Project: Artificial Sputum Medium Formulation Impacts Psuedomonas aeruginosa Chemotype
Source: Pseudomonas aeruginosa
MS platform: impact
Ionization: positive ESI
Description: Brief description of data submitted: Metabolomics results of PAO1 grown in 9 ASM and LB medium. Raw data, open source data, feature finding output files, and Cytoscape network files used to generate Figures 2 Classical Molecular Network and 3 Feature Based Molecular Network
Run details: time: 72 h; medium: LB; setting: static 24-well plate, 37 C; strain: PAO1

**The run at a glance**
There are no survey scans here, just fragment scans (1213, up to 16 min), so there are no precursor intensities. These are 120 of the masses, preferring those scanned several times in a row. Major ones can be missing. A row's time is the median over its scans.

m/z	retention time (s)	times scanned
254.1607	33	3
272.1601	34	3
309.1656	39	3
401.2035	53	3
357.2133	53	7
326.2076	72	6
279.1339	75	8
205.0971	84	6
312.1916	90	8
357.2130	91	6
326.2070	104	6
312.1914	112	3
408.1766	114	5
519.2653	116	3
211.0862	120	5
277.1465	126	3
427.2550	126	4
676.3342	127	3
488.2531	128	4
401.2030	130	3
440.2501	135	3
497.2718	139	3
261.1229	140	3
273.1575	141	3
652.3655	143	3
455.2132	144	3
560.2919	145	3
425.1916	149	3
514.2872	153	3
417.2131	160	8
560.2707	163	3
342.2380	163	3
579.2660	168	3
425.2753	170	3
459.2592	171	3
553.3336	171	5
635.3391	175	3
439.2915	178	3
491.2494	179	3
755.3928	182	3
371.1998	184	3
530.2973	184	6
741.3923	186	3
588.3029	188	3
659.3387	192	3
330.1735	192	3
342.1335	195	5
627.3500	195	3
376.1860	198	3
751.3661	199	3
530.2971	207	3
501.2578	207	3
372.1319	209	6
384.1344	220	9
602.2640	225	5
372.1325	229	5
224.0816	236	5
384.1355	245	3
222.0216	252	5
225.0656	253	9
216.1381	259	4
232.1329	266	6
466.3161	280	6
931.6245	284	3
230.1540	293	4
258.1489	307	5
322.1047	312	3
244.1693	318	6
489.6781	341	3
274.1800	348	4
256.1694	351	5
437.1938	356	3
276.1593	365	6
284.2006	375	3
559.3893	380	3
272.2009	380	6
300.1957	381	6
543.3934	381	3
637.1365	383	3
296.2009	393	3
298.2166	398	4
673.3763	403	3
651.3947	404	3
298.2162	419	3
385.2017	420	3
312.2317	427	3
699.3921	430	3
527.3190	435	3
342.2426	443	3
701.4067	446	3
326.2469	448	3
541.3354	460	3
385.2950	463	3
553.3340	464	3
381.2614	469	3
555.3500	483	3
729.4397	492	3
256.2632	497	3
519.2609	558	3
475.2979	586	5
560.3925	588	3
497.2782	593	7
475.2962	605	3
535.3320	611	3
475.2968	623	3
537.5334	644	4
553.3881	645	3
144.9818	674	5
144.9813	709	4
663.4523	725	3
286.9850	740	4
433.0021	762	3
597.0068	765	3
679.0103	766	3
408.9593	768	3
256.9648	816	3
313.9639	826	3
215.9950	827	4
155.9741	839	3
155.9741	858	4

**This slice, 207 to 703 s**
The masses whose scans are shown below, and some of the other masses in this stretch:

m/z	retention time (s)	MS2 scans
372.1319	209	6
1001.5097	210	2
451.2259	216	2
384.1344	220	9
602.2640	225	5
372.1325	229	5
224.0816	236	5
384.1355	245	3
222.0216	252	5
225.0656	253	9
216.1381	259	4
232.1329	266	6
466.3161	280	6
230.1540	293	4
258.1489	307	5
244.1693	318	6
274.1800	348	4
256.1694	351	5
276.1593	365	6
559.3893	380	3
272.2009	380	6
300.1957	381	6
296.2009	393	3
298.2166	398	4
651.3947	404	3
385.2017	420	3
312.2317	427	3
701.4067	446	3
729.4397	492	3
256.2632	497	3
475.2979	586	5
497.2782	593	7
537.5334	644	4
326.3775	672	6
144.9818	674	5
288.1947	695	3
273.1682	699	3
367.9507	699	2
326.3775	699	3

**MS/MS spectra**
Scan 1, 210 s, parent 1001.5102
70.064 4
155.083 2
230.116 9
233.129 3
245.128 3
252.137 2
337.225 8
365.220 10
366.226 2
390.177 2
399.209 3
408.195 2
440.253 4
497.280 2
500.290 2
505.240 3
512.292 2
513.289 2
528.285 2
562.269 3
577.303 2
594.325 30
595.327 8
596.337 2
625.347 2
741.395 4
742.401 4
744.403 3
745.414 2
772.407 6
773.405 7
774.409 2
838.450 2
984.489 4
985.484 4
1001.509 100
[M+H]+ of C50H68N10O12; a weak lead is CCC(C)C(NC(=O)C1CCCN1C(=O)CNC(=O)C1CCCN1C(=O)C(Cc1ccccc1)NC(=O)C1CCCN1C(=O)C(N)Cc1ccc(O)cc1)C(=O)N1CCCC1C(=O)NC(CC(N)=O)C(=O)O or something close to it. Likely class: Carboxylic acids and derivatives.
Assigned peaks: 70.064 C4H8N+ | 230.116 C12H14N4O+• | 245.128 C14H17N2O2+ | 252.137 C17H18NO+ | 366.226 C20H32NO5+ | 1001.509 C50H69N10O12+ (precursor)
Chance of each structure for C50H68N10O12 [M+H]+: CCC(C)C(NC(=O)C1CCCN1C(=O)CNC(=O)C1CCCN1C(=O)C(Cc1ccccc1)NC(=O)C1CCCN1C(=O)C(N)Cc1ccc(O)cc1)C(=O)N1CCCC1C(=O)NC(CC(N)=O)C(=O)O (0.38) | something else (0.62)

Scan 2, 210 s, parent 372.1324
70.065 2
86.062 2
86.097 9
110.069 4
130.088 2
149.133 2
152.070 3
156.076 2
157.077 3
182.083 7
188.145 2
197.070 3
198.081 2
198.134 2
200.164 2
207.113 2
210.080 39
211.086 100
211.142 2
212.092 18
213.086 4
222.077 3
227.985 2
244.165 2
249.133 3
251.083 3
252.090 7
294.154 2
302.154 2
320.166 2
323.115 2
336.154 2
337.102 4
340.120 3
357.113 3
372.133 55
Tentatively O=C(Nc1cccc(C(F)(F)F)c1)c1ccccc1NCc1ccncc1 (C20H16F3N3O, [M+H]+). A better scan would help confirm this.
Assigned peaks: 86.097 C5H12N+ | 211.086 C13H11N2O+ | 372.133 C20H17F3N3O+ (precursor)
Chance of each structure for C20H16F3N3O [M+H]+: O=C(Nc1cccc(C(F)(F)F)c1)c1ccccc1NCc1ccncc1 (0.61) | something else (0.39)

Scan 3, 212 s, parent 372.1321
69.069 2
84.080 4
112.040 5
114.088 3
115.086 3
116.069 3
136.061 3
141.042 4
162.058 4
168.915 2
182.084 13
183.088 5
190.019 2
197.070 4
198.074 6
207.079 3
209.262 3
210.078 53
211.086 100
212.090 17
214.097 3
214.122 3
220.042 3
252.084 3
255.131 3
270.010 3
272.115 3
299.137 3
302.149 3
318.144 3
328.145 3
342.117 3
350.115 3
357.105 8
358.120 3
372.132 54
Tentatively O=C(Nc1cccc(C(F)(F)F)c1)c1ccccc1NCc1ccncc1 (C20H16F3N3O, [M+H]+). A better scan would help confirm this.
Assigned peaks: 197.070 C12H9N2O+ | 210.078 C13H10N2O+• | 211.086 C13H11N2O+ | 372.132 C20H17F3N3O+ (precursor)
Chance of each structure for C20H16F3N3O [M+H]+: O=C(Nc1cccc(C(F)(F)F)c1)c1ccccc1NCc1ccncc1 (0.61) | something else (0.39)

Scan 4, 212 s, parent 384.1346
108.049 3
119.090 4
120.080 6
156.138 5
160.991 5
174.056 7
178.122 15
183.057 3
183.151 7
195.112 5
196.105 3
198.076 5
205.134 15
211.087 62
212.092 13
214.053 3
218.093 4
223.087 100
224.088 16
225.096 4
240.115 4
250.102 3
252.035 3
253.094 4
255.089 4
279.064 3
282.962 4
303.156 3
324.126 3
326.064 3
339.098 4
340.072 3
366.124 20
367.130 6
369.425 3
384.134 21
Best ion formula, uncertain: C23H18N3O3+. A better scan would help confirm this.
Assigned peaks: 120.080 C8H10N+ | 211.087 C13H11N2O+ | 223.087 C14H11N2O+ | 366.124 C23H16N3O2+ | 384.134 C23H18N3O3+ (precursor)

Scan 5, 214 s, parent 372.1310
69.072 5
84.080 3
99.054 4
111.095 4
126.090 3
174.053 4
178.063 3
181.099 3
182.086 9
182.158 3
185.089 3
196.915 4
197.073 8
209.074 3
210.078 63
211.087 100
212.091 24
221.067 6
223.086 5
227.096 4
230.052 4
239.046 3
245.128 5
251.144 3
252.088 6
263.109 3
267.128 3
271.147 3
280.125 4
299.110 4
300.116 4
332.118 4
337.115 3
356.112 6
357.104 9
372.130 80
Tentatively O=C(Nc1cccc(C(F)(F)F)c1)c1ccccc1NCc1ccncc1 (C20H16F3N3O, [M+H]+). A better scan would help confirm this.
Assigned peaks: 174.053 C8H7F3N+ | 210.078 C13H10N2O+• | 211.087 C13H11N2O+ | 223.086 C14H11N2O+ | 372.130 C20H17F3N3O+ (precursor)
Chance of each structure for C20H16F3N3O [M+H]+: O=C(Nc1cccc(C(F)(F)F)c1)c1ccccc1NCc1ccncc1 (0.61) | something else (0.39)

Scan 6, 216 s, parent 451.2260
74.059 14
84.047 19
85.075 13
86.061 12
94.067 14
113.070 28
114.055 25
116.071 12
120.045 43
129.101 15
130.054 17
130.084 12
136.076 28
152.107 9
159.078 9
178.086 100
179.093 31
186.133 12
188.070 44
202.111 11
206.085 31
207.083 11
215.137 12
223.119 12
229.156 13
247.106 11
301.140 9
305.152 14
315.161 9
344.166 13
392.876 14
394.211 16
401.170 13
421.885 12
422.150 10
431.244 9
Small ions: 152.107 C9H14NO+, 136.076 C8H10NO+, 114.055 C5H8NO2+, 85.075 C4H9N2+, 74.059 C3H8NO+. Possible markers: 136.076 (tyrosine immonium).

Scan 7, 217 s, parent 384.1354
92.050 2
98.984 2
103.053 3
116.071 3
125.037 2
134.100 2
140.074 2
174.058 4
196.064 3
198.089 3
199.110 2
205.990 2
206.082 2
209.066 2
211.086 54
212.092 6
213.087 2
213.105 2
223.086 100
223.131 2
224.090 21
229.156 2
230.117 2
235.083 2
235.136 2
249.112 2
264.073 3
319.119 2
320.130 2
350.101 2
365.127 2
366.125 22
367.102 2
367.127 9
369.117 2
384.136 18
Precursor loses H2O to 366.125. Tentative formulas, best first: C18H21F3N3OS+ 0.87. Top candidate: [M+H]+ of C18H20F3N3OS. Under C18H21F3N3OS+: assigned ions: 366.125 C18H19F3N3S+, 223.086 C14H11N2O+, 211.086 C13H11N2O+.

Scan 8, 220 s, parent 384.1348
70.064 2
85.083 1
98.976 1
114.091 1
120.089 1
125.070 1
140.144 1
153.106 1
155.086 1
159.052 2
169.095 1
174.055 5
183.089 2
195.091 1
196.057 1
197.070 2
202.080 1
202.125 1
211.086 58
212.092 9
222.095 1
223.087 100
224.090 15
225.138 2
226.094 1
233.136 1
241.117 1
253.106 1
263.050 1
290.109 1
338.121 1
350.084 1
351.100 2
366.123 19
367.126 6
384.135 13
Best ion formula, uncertain: C23H18N3O3+. A better scan would help confirm this.
Assigned peaks: 174.055 C10H8NO2+ | 211.086 C13H11N2O+ | 223.087 C14H11N2O+ | 366.123 C23H16N3O2+ | 384.135 C23H18N3O3+ (precursor)

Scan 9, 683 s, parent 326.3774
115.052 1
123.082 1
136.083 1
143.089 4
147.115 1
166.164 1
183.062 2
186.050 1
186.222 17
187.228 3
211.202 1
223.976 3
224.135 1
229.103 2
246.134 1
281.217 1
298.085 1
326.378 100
[M]+ of C22H48N; a weak lead is Didecyl-dimethylammonium, CCCCCCCCCC[N+](C)(C)CCCCCCCCCC or something close to it. Likely class: Organonitrogen compounds. A better scan would help confirm this.
Assigned peaks: 186.222 C12H28N+ | 326.378 C22H48N+ (precursor)
Chance of each structure for C22H48N [M]+: Didecyl-dimethylammonium, CCCCCCCCCC[N+](C)(C)CCCCCCCCCC (0.27) | something else (0.73)

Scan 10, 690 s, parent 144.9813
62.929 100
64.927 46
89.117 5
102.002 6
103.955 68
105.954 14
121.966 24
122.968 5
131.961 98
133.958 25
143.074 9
Likely inorganic or metal-containing ion.

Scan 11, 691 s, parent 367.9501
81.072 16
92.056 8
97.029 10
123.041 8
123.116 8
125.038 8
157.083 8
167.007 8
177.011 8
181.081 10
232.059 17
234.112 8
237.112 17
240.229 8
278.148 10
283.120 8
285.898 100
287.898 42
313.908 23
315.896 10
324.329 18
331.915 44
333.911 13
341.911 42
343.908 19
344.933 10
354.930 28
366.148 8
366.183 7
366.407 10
Likely inorganic or metal-containing ion. A better scan would help confirm this.

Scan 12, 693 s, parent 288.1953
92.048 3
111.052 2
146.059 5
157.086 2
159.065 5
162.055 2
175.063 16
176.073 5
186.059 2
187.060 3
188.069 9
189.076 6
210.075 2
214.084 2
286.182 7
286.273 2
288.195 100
Best ion formula, uncertain: C18H26NO2+. A better scan would help confirm this.

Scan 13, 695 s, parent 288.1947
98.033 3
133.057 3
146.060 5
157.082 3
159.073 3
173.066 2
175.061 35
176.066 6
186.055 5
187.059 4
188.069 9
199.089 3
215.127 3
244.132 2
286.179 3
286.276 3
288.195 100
Best ion formula, uncertain: C18H26NO2+. A better scan would help confirm this.

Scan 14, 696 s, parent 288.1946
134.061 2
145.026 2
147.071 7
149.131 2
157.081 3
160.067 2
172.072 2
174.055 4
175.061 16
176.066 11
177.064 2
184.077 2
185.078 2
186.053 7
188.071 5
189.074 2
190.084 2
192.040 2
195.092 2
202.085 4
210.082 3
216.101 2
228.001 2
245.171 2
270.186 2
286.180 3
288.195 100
Ion formula C18H26NO2+; adduct and structure open.

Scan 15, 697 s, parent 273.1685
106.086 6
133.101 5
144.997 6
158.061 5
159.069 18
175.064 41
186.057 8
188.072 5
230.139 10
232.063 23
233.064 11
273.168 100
Small ions: 133.101 C10H13+, 106.086 C4H12NO2+.

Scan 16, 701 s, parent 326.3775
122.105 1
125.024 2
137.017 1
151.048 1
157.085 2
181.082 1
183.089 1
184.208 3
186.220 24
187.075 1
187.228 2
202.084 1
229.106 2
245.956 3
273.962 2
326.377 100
Best ion formula, uncertain: C22H48N+.

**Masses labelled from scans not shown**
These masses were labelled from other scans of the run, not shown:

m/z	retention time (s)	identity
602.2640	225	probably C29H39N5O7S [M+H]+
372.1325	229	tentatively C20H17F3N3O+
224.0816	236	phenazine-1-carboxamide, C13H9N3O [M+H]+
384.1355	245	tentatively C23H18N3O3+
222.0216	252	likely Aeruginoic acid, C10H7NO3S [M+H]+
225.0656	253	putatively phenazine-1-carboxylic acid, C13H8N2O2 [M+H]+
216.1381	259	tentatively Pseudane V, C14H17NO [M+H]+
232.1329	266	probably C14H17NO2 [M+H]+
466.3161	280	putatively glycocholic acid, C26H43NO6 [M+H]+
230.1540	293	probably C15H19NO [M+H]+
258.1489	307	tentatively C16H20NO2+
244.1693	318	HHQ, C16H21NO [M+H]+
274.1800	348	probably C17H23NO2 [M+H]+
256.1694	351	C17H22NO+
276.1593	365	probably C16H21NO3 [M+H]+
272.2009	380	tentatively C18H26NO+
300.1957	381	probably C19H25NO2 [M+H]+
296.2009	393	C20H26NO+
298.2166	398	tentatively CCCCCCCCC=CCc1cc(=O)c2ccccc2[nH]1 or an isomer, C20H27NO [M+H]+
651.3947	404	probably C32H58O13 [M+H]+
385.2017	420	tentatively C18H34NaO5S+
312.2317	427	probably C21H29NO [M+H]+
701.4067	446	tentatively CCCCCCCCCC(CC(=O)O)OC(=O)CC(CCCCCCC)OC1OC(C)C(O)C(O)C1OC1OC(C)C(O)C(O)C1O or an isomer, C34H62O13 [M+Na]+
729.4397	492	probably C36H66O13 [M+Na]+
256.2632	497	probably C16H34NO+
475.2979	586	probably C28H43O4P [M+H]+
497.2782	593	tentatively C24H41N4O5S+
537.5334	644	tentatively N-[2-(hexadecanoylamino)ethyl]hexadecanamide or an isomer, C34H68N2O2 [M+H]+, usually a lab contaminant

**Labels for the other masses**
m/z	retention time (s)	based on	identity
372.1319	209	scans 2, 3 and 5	tentatively O=C(Nc1cccc(C(F)(F)F)c1)c1ccccc1NCc1ccncc1, C20H16F3N3O [M+H]+
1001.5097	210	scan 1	tentatively CCC(C)C(NC(=O)C1CCCN1C(=O)CNC(=O)C1CCCN1C(=O)C(Cc1ccccc1)NC(=O)C1CCCN1C(=O)C(N)Cc1ccc(O)cc1)C(=O)N1CCCC1C(=O)NC(CC(N)=O)C(=O)O or an isomer, C50H68N10O12 [M+H]+
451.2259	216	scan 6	unassigned
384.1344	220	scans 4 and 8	tentatively C23H18N3O3+
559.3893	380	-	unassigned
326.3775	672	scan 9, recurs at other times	tentatively Didecyl-dimethylammonium or an isomer, C22H48N [M]+, usually a lab contaminant (perhaps background, or a peak's tail)
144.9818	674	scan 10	probably an inorganic or metal-containing ion
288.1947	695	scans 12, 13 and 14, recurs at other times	tentatively C18H26NO2+ (perhaps background, or a peak's tail)
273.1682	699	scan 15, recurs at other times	unassigned (perhaps background, or a peak's tail)
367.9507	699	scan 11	probably an inorganic or metal-containing ion
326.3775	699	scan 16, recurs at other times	tentatively C22H48N+ (perhaps background, or a peak's tail)